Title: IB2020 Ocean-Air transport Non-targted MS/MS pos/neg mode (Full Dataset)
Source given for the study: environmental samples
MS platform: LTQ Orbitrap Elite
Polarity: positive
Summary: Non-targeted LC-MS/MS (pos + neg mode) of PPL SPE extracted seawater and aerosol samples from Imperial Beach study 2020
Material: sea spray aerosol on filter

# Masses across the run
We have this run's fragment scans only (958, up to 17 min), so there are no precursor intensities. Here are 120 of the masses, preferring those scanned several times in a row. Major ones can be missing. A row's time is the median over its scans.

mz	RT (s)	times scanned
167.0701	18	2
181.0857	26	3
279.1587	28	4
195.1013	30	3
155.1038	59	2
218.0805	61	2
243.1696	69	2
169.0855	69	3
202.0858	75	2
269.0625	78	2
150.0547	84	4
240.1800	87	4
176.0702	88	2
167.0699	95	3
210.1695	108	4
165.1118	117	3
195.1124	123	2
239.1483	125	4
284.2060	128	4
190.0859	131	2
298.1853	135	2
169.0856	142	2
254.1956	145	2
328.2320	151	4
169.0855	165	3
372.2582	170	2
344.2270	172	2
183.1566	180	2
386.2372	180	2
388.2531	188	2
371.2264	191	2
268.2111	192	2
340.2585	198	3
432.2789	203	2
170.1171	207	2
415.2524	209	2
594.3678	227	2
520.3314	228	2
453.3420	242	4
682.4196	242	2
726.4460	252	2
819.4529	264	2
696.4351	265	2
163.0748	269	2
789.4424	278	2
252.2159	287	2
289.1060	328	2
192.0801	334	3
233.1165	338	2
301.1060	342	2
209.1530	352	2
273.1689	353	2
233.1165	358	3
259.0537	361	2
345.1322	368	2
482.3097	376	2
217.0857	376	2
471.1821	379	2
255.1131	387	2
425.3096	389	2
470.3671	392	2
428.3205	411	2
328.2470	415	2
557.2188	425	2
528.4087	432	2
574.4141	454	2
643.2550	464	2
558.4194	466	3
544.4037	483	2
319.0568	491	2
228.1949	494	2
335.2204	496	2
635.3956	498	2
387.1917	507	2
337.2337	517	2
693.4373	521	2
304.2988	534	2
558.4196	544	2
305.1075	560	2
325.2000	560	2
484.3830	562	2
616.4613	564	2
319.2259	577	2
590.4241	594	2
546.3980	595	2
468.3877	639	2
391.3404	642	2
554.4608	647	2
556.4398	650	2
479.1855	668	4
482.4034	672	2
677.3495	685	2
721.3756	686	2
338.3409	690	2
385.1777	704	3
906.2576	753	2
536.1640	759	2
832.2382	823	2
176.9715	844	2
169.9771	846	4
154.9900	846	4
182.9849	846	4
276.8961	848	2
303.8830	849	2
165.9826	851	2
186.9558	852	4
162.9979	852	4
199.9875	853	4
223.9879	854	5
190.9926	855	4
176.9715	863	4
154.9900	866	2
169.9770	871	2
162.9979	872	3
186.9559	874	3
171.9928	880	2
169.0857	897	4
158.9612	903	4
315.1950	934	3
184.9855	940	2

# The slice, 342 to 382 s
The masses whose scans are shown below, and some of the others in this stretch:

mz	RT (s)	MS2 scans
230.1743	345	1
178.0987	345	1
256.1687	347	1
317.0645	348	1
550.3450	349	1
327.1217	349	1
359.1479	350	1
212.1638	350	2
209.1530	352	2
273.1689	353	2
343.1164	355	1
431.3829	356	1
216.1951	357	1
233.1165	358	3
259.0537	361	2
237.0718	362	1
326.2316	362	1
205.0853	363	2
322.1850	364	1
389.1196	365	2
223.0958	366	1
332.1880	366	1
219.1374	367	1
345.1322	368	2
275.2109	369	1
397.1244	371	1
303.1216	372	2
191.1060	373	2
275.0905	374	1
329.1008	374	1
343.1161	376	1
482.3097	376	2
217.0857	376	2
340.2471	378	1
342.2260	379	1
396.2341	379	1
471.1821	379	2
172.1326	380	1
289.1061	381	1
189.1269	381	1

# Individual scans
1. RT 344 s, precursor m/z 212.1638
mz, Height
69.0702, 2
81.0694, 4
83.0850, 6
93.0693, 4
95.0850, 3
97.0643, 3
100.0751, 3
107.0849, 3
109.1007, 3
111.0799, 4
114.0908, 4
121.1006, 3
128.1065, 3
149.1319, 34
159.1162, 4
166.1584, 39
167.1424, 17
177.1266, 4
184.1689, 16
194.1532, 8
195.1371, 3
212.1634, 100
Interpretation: Ion formula C12H22NO2+; adduct and structure open.
Peak assignments:
  69.0702 = C5H9+ loss of C7H13NO2
  81.0694 = C6H9+ loss of C6H13NO2
  83.0850 = C6H11+ loss of C6H11NO2
  93.0693 = C7H9+ loss of C5H13NO2
  95.0850 = C7H11+ loss of C5H11NO2
  97.0643 = C6H9O+ loss of C6H13NO
  100.0751 = C5H10NO+ loss of C7H12O
  107.0849 = C8H11+ loss of C4H11NO2
  109.1007 = C8H13+ loss of C4H9NO2
  111.0799 = C7H11O+ loss of C5H11NO
  114.0908 = C6H12NO+ loss of C6H10O
  121.1006 = C9H13+ loss of C3H9NO2
  128.1065 = C7H14NO+ loss of C5H8O
  149.1319 = C11H17+ loss of CH5NO2
  159.1162 = C12H15+ loss of 2 H2O + NH3
  166.1584 = C11H20N+ loss of CH2O2
  167.1424 = C11H19O+ loss of CH3NO
  177.1266 = C12H17O+ loss of H2O + NH3
  184.1689 = C11H22NO+ loss of CO
  194.1532 = C12H20NO+ loss of H2O
  195.1371 = C12H19O2+ loss of NH3
  212.1634 = C12H22NO2+ precursor

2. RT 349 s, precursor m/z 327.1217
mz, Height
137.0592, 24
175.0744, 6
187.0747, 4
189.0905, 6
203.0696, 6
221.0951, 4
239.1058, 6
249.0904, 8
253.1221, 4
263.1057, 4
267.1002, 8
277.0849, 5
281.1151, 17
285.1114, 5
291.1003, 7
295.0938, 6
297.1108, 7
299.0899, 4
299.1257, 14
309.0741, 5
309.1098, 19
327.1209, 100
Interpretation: Ion formula C19H19O5+; adduct and structure open.
Peak assignments:
  137.0592 = C8H9O2+ loss of C11H10O3
  175.0744 = C11H11O2+ loss of C8H8O3
  187.0747 = C12H11O2+ loss of C7H8O3
  189.0905 = C12H13O2+ loss of C7H6O3
  203.0696 = C12H11O3+ loss of C7H8O2
  221.0951 = C16H13O+ loss of C3H6O4
  239.1058 = C16H15O2+ loss of C3H4O3
  249.0904 = C17H13O2+ loss of C2H6O3
  253.1221 = C17H17O2+ loss of C2H2O3
  263.1057 = C18H15O2+ loss of CH2O2 + H2O
  267.1002 = C17H15O3+ loss of C2H4O2
  277.0849 = C18H13O3+
  281.1151 = C18H17O3+ loss of CH2O2
  285.1114 = C17H17O4+ loss of C2H2O
  291.1003 = C19H15O3+ loss of 2 H2O
  297.1108 = C18H17O4+ loss of CH2O
  299.0899 = C17H15O5+ loss of C2H4
  299.1257 = C18H19O4+ loss of CO
  309.1098 = C19H17O4+ loss of H2O
  327.1209 = C19H19O5+ precursor

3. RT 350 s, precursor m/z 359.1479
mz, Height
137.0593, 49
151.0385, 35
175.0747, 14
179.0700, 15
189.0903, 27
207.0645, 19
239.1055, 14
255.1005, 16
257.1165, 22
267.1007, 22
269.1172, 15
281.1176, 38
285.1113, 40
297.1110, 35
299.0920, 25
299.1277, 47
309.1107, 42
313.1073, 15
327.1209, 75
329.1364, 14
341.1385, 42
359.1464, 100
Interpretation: Ion formula C20H23O6+; adduct and structure open.
Peak assignments:
  137.0593 = C8H9O2+
  151.0385 = C8H7O3+
  175.0747 = C11H11O2+ loss of C9H12O4
  179.0700 = C10H11O3+ loss of C10H12O3
  189.0903 = C12H13O2+ loss of C8H10O4
  207.0645 = C11H11O4+ loss of C9H12O2
  239.1055 = C16H15O2+ loss of C4H8O4
  255.1005 = C16H15O3+ loss of C4H8O3
  257.1165 = C16H17O3+ loss of C4H6O3
  267.1007 = C17H15O3+ loss of C3H8O3
  269.1172 = C17H17O3+ loss of C3H6O3
  285.1113 = C17H17O4+ loss of C3H6O2
  297.1110 = C18H17O4+ loss of C2H6O2
  299.1277 = C18H19O4+ loss of C2H4O2
  309.1107 = C19H17O4+
  327.1209 = C19H19O5+ loss of CH4O
  329.1364 = C19H21O5+ loss of CH2O
  359.1464 = C20H23O6+ precursor

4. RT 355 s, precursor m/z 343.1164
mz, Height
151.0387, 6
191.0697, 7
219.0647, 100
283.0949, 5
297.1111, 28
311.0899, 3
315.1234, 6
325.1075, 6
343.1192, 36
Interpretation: Ion formula C19H19O6+; adduct and structure open.
Peak assignments:
  151.0387 = C8H7O3+ loss of C11H12O3
  191.0697 = C11H11O3+ loss of C8H8O3
  219.0647 = C12H11O4+ loss of C7H8O2
  283.0949 = C17H15O4+ loss of C2H4O2
  297.1111 = C18H17O4+ loss of CH2O2
  343.1192 = C19H19O6+ precursor

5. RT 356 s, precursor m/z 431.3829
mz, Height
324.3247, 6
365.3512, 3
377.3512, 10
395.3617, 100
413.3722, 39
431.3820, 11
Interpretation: C24H51N2O4+; most likely C24H50N2O4 as [M+H]+. No structure assigned.
Peak assignments:
  324.3247 = C21H42NO+ loss of C3H9NO3
  377.3512 = C24H45N2O+ loss of 3 H2O
  395.3617 = C24H47N2O2+ loss of 2 H2O
  413.3722 = C24H49N2O3+ loss of H2O
  431.3820 = C24H51N2O4+ precursor

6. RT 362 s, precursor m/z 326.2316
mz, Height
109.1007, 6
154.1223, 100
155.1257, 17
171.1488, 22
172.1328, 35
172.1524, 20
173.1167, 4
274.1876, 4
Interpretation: C18H32NO4+; most likely C18H31NO4 as [M+H]+. No structure assigned.
Peak assignments:
  109.1007 = C8H13+
  154.1223 = C9H16NO+ loss of C9H16O3
  172.1328 = C9H18NO2+ loss of C9H14O2

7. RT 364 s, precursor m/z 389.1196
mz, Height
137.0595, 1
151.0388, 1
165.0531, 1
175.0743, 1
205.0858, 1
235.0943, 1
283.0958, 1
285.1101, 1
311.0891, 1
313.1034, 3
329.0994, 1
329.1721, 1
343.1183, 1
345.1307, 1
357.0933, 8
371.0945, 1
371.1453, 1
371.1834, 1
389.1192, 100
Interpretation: C18H22NaO8+; most likely C18H22O8 as [M+Na]+. No structure assigned.
Peak assignments:
  137.0595 = C8H9O2+
  151.0388 = C8H7O3+
  165.0531 = C9H9O3+
  175.0743 = C11H11O2+
  205.0858 = C12H13O3+ loss of C6H9NaO5
  283.0958 = C17H15O4+
  285.1101 = C17H17O4+
  311.0891 = C18H15O5+
  313.1034 = C16H18NaO5+ loss of C2H4O3
  329.0994 = C16H18NaO6+ loss of C2H4O2
  345.1307 = C17H22NaO6+ loss of CO2
  357.0933 = C17H18NaO7+ loss of CH4O
  389.1192 = C18H22NaO8+ precursor

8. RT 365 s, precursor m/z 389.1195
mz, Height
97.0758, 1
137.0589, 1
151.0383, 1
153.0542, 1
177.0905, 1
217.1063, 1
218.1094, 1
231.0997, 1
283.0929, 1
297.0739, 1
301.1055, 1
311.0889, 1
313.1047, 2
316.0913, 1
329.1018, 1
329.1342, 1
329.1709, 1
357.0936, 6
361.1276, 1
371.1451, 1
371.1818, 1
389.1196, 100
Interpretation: Tentative composition C18H22NaO8+.
Peak assignments:
  137.0589 = C8H9O2+
  151.0383 = C8H7O3+
  153.0542 = C8H9O3+
  177.0905 = C11H13O2+
  217.1063 = C10H17O5+ loss of C8H5NaO3
  283.0929 = C15H16NaO4+ loss of C3H6O4
  297.0739 = C17H13O5+
  301.1055 = C17H17O5+
  311.0889 = C16H16NaO5+ loss of C2H6O3
  313.1047 = C18H17O5+
  329.1018 = C18H17O6+
  357.0936 = C17H18NaO7+ loss of CH4O
  389.1196 = C18H22NaO8+ precursor

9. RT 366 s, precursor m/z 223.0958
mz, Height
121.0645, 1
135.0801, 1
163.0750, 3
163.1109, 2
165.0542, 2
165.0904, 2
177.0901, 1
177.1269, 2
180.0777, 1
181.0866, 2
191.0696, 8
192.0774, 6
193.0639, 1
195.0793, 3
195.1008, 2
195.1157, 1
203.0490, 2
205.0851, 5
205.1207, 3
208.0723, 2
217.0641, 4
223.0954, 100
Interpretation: C12H15O4+; most likely C12H14O4 as [M+H]+. No structure assigned.
Ranked candidates for C12H14O4 [M+H]+:
  3-(2,4,5-Trimethoxyphenyl)-2-propenal, COc1cc(OC)c(OC)cc1C=CC=O (38%)
  none of these (62%)
Peak assignments:
  121.0645 = C8H9O+ loss of C4H6O3
  135.0801 = C9H11O+ loss of C3H4O3
  163.0750 = C10H11O2+ loss of C2H4O2
  165.0542 = C9H9O3+ loss of C3H6O
  165.0904 = C10H13O2+ loss of C2H2O2
  177.0901 = C11H13O2+ loss of CH2O2
  180.0777 = C10H12O3+•
  191.0696 = C11H11O3+ loss of CH4O
  192.0774 = C11H12O3+•
  195.1008 = C11H15O3+ loss of CO
  205.0851 = C12H13O3+ loss of H2O
  208.0723 = C11H12O4+•
  223.0954 = C12H15O4+ precursor

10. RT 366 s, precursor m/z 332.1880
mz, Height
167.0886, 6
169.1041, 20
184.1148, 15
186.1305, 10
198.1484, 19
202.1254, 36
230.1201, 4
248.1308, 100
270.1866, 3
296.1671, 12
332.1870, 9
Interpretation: C16H30NO4S+; most likely C16H29NO4S as [M+H]+. No structure assigned.
Peak assignments:
  167.0886 = C10H15S+ loss of C6H15NO4
  169.1041 = C10H17S+ loss of C6H13NO4
  184.1148 = C10H18NS+ loss of C6H12O4
  186.1305 = C10H20NS+ loss of C6H10O4
  198.1484 = C11H20NO2+ loss of C5H10O2S
  202.1254 = C10H20NOS+ loss of C6H10O3
  230.1201 = C11H20NO2S+ loss of C5H10O2
  248.1308 = C11H22NO3S+ loss of C5H8O
  296.1671 = C16H26NO2S+ loss of 2 H2O
  332.1870 = C16H30NO4S+ precursor

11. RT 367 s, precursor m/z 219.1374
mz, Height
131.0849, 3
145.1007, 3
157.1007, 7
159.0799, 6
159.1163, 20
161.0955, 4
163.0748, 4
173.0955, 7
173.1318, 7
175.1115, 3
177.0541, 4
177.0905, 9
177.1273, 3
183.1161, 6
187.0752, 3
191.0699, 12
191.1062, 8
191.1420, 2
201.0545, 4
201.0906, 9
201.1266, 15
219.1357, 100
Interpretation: Ion formula C14H19O2+; adduct and structure open.
Peak assignments:
  131.0849 = C10H11+ loss of C4H8O2
  145.1007 = C11H13+ loss of C3H6O2
  157.1007 = C12H13+ loss of C2H6O2
  159.0799 = C11H11O+ loss of C3H8O
  159.1163 = C12H15+ loss of C2H4O2
  161.0955 = C11H13O+ loss of C3H6O
  163.0748 = C10H11O2+ loss of C4H8
  173.0955 = C12H13O+ loss of C2H6O
  173.1318 = C13H17+ loss of CH2O2
  175.1115 = C12H15O+ loss of C2H4O
  177.0905 = C11H13O2+ loss of C3H6
  177.1273 = C12H17O+ loss of C2H2O
  183.1161 = C14H15+ loss of 2 H2O
  191.1062 = C12H15O2+ loss of C2H4
  191.1420 = C13H19O+ loss of CO
  201.1266 = C14H17O+ loss of H2O
  219.1357 = C14H19O2+ precursor

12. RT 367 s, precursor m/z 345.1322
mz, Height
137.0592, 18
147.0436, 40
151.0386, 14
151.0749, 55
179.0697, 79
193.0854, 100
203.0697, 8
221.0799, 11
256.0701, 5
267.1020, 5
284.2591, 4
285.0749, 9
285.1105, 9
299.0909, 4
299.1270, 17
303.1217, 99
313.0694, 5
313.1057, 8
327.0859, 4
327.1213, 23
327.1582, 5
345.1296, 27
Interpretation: C19H21O6+; most likely C19H20O6 as [M+H]+. No structure assigned.
Peak assignments:
  137.0592 = C8H9O2+
  147.0436 = C9H7O2+ loss of C10H14O4
  151.0386 = C8H7O3+ loss of C11H14O3
  151.0749 = C9H11O2+ loss of C10H10O4
  179.0697 = C10H11O3+ loss of C9H10O3
  193.0854 = C11H13O3+ loss of C8H8O3
  203.0697 = C12H11O3+ loss of C7H10O3
  221.0799 = C12H13O4+ loss of C7H8O2
  285.0749 = C16H13O5+ loss of C3H8O
  285.1105 = C17H17O4+ loss of C2H4O2
  299.0909 = C17H15O5+ loss of C2H6O
  299.1270 = C18H19O4+ loss of CH2O2
  303.1217 = C17H19O5+ loss of C2H2O
  313.1057 = C18H17O5+ loss of CH4O
  327.1213 = C19H19O5+ loss of H2O
  345.1296 = C19H21O6+ precursor

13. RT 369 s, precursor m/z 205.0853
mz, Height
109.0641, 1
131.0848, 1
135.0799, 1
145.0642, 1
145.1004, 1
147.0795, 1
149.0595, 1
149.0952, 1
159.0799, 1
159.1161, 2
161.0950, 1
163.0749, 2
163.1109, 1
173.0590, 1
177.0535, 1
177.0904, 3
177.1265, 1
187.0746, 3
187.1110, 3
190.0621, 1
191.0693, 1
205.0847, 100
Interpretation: Ion formula C12H13O3+; adduct and structure open.
Peak assignments:
  109.0641 = C7H9O+ loss of C5H4O2
  131.0848 = C10H11+ loss of C2H2O3
  135.0799 = C9H11O+ loss of C3H2O2
  145.0642 = C10H9O+ loss of C2H4O2
  147.0795 = C10H11O+ loss of C2H2O2
  149.0595 = C9H9O2+ loss of C3H4O
  149.0952 = C10H13O+ loss of C2O2
  159.0799 = C11H11O+ loss of CH2O2
  161.0950 = C11H13O+ loss of CO2
  163.0749 = C10H11O2+ loss of C2H2O
  173.0590 = C11H9O2+ loss of CH4O
  177.0535 = C10H9O3+ loss of C2H4
  177.0904 = C11H13O2+ loss of CO
  187.0746 = C12H11O2+ loss of H2O
  190.0621 = C11H10O3+•
  191.0693 = C11H11O3+ loss of CH2
  205.0847 = C12H13O3+ precursor

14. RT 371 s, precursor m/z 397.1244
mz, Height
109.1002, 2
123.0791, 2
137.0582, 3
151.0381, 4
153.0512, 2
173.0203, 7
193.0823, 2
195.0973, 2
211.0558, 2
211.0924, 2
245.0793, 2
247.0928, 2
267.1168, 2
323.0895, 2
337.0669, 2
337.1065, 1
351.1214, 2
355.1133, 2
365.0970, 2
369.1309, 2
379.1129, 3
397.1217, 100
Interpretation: Mass differences fit H2O to 379.1129, CH4O to 365.0970, C2H2O to 355.1133. Small ions: 109.1002 C8H13+.

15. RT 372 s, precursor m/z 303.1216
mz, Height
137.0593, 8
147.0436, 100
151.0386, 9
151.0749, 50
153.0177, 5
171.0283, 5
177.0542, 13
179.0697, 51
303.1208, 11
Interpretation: Ion formula C17H19O5+; adduct and structure open.
Peak assignments:
  137.0593 = C8H9O2+ loss of C9H10O3
  147.0436 = C9H7O2+ loss of C8H12O3
  151.0386 = C8H7O3+ loss of C9H12O2
  151.0749 = C9H11O2+ loss of C8H8O3
  153.0177 = C7H5O4+ loss of C10H14O
  171.0283 = C7H7O5+ loss of C10H12
  177.0542 = C10H9O3+ loss of C7H10O2
  179.0697 = C10H11O3+ loss of C7H8O2
  303.1208 = C17H19O5+ precursor

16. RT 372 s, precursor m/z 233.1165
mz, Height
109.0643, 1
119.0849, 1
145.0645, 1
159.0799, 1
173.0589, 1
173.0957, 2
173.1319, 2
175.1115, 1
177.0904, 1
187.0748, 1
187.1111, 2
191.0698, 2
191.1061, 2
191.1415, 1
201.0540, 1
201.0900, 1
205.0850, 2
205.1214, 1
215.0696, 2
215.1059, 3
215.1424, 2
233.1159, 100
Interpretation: Ion formula C14H17O3+; adduct and structure open.
Peak assignments:
  109.0643 = C7H9O+ loss of C7H8O2
  119.0849 = C9H11+ loss of C5H6O3
  145.0645 = C10H9O+ loss of C4H8O2
  159.0799 = C11H11O+ loss of C3H6O2
  173.0589 = C11H9O2+ loss of C3H8O
  173.0957 = C12H13O+ loss of C2H4O2
  175.1115 = C12H15O+ loss of C2H2O2
  177.0904 = C11H13O2+ loss of C3H4O
  187.0748 = C12H11O2+ loss of C2H6O
  187.1111 = C13H15O+ loss of CH2O2
  191.0698 = C11H11O3+ loss of C3H6
  191.1061 = C12H15O2+ loss of C2H2O
  201.0900 = C13H13O2+ loss of CH4O
  205.0850 = C12H13O3+ loss of C2H4
  205.1214 = C13H17O2+ loss of CO
  215.1059 = C14H15O2+ loss of H2O
  233.1159 = C14H17O3+ precursor

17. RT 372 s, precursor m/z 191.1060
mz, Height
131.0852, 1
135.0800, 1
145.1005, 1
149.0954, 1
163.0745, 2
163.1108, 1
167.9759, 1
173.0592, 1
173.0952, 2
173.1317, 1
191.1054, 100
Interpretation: Ion formula C12H15O2+; adduct and structure open.
Peak assignments:
  131.0852 = C10H11+ loss of C2H4O2
  135.0800 = C9H11O+ loss of C3H4O
  145.1005 = C11H13+ loss of CH2O2
  149.0954 = C10H13O+ loss of C2H2O
  163.0745 = C10H11O2+ loss of C2H4
  163.1108 = C11H15O+ loss of CO
  173.0952 = C12H13O+ loss of H2O
  191.1054 = C12H15O2+ precursor

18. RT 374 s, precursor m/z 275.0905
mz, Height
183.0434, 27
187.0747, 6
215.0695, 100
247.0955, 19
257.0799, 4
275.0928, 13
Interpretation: C15H15O5+; most likely C15H14O5 as [M+H]+. No structure assigned.
Ranked candidates for C15H14O5 [M+H]+:
  COc1cc(-c2cc(C=O)cc(OC)c2O)ccc1O (10%)
  none of these (90%)
Peak assignments:
  183.0434 = C12H7O2+ loss of C3H8O3
  187.0747 = C12H11O2+ loss of C3H4O3
  215.0695 = C13H11O3+ loss of C2H4O2
  247.0955 = C14H15O4+ loss of CO
  275.0928 = C15H15O5+ precursor

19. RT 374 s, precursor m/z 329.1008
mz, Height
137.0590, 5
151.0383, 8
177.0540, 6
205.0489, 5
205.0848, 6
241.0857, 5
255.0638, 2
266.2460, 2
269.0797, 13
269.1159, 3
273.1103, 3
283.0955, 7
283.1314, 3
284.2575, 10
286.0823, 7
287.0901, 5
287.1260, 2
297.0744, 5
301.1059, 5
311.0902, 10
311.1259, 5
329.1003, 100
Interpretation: Ion formula C18H17O6+; adduct and structure open.
Peak assignments:
  137.0590 = C8H9O2+ loss of C10H8O4
  151.0383 = C8H7O3+ loss of C10H10O3
  177.0540 = C10H9O3+ loss of C8H8O3
  205.0489 = C11H9O4+ loss of C7H8O2
  205.0848 = C12H13O3+ loss of C6H4O3
  241.0857 = C15H13O3+ loss of C3H4O3
  255.0638 = C15H11O4+ loss of C3H6O2
  269.0797 = C16H13O4+ loss of C2H4O2
  273.1103 = C16H17O4+ loss of C2O2
  283.0955 = C17H15O4+ loss of CH2O2
  286.0823 = C16H14O5+•
  287.0901 = C16H15O5+ loss of C2H2O
  297.0744 = C17H13O5+ loss of CH4O
  301.1059 = C17H17O5+ loss of CO
  311.0902 = C18H15O5+ loss of H2O
  329.1003 = C18H17O6+ precursor

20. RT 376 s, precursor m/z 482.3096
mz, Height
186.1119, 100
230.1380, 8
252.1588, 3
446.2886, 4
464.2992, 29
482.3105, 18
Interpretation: Ion formula C26H44NO7+; adduct and structure open.
Peak assignments:
  186.1119 = C9H16NO3+
  230.1380 = C11H20NO4+
  446.2886 = C26H40NO5+ loss of 2 H2O
  464.2992 = C26H42NO6+ loss of H2O
  482.3105 = C26H44NO7+ precursor

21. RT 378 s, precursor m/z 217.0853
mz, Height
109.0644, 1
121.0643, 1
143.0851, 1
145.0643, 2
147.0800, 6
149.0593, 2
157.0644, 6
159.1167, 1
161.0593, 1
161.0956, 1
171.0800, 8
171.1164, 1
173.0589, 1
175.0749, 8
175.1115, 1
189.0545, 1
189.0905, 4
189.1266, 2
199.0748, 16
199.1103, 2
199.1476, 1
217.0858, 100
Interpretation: C13H13O3+; most likely C13H12O3 as [M+H]+. No structure assigned.
Peak assignments:
  109.0644 = C7H9O+ loss of C6H4O2
  121.0643 = C8H9O+ loss of C5H4O2
  143.0851 = C11H11+ loss of C2H2O3
  145.0643 = C10H9O+ loss of C3H4O2
  147.0800 = C10H11O+ loss of C3H2O2
  149.0593 = C9H9O2+ loss of C4H4O
  157.0644 = C11H9O+ loss of C2H4O2
  161.0593 = C10H9O2+ loss of C3H4O
  161.0956 = C11H13O+ loss of C2O2
  171.0800 = C12H11O+ loss of CH2O2
  173.0589 = C11H9O2+ loss of C2H4O
  175.0749 = C11H11O2+ loss of C2H2O
  189.0545 = C11H9O3+ loss of C2H4
  189.0905 = C12H13O2+ loss of CO
  199.0748 = C13H11O2+ loss of H2O
  217.0858 = C13H13O3+ precursor

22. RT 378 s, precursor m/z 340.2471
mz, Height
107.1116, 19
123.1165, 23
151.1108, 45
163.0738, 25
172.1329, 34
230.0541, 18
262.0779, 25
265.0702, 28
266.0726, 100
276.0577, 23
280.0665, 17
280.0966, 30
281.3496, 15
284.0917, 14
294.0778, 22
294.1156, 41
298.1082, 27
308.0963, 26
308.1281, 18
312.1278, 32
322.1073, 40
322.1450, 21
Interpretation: Tentative composition C19H34NO4+.

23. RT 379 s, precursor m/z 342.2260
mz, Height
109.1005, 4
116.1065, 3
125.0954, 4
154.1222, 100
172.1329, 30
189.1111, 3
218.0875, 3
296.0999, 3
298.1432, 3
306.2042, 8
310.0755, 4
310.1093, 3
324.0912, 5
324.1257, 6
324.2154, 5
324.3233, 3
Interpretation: C18H32NO5+; most likely C18H31NO5 as [M+H]+. No structure assigned.
Ranked candidates for C18H31NO5 [M+H]+:
  O=C(O)CCCCCCCC(=O)NCC1(CC(=O)O)CCCCC1 (in silico) (12%)
  none of these (88%)
Peak assignments:
  154.1222 = C9H16NO+ loss of C9H16O4
  172.1329 = C9H18NO2+ loss of C9H14O3
  306.2042 = C18H28NO3+ loss of 2 H2O
  324.2154 = C18H30NO4+ loss of H2O

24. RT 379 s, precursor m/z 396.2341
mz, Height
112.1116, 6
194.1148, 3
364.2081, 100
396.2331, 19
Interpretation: Tentative composition C19H35NNaO6+.
Peak assignments:
  112.1116 = C7H14N+
  364.2081 = C18H31NNaO5+ loss of CH4O
  396.2331 = C19H35NNaO6+ precursor

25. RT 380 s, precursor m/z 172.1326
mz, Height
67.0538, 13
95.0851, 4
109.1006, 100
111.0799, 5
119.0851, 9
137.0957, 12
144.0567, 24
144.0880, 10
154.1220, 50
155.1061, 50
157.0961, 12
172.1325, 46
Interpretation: Ion formula C9H18NO2+; adduct and structure open. Likely class: Lactones.
Peak assignments:
  67.0538 = C5H7+ loss of C4H11NO2
  95.0851 = C7H11+ loss of C2H7NO2
  109.1006 = C8H13+ loss of CH5NO2
  111.0799 = C7H11O+ loss of C2H7NO
  119.0851 = C9H11+ loss of 2 H2O + NH3
  137.0957 = C9H13O+ loss of H2O + NH3
  154.1220 = C9H16NO+ loss of H2O
  155.1061 = C9H15O2+ loss of NH3
  172.1325 = C9H18NO2+ precursor

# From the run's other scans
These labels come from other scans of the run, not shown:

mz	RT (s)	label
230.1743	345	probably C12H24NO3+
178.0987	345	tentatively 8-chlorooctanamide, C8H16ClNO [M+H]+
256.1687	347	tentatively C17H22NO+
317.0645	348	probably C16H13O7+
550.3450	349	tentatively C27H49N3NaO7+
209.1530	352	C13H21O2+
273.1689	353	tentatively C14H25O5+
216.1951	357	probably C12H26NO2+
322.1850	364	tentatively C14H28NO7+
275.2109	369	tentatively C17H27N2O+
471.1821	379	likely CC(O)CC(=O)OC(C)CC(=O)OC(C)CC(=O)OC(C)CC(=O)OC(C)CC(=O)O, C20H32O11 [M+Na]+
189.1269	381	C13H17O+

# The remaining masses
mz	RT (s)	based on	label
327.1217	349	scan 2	C19H19O5+
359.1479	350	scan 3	C20H23O6+
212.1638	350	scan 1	C12H22NO2+
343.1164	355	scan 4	C19H19O6+
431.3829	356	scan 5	probably C24H50N2O4 [M+H]+
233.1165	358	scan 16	C14H17O3+
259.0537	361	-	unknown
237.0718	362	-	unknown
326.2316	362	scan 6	probably C18H31NO4 [M+H]+
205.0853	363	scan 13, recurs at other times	C12H13O3+ (perhaps background, or a peak's tail)
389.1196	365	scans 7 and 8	probably C18H22O8 [M+Na]+
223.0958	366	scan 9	probably C12H14O4 [M+H]+
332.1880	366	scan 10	probably C16H29NO4S [M+H]+
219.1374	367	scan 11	C14H19O2+
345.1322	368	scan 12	probably C19H20O6 [M+H]+
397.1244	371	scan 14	unknown
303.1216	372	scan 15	C17H19O5+
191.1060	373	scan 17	C12H15O2+
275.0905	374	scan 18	probably C15H14O5 [M+H]+
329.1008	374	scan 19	C18H17O6+
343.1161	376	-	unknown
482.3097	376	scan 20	C26H44NO7+
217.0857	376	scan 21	probably C13H12O3 [M+H]+
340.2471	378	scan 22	tentatively C19H34NO4+
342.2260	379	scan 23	probably C18H31NO5 [M+H]+
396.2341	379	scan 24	tentatively C19H35NNaO6+
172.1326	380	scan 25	C9H18NO2+
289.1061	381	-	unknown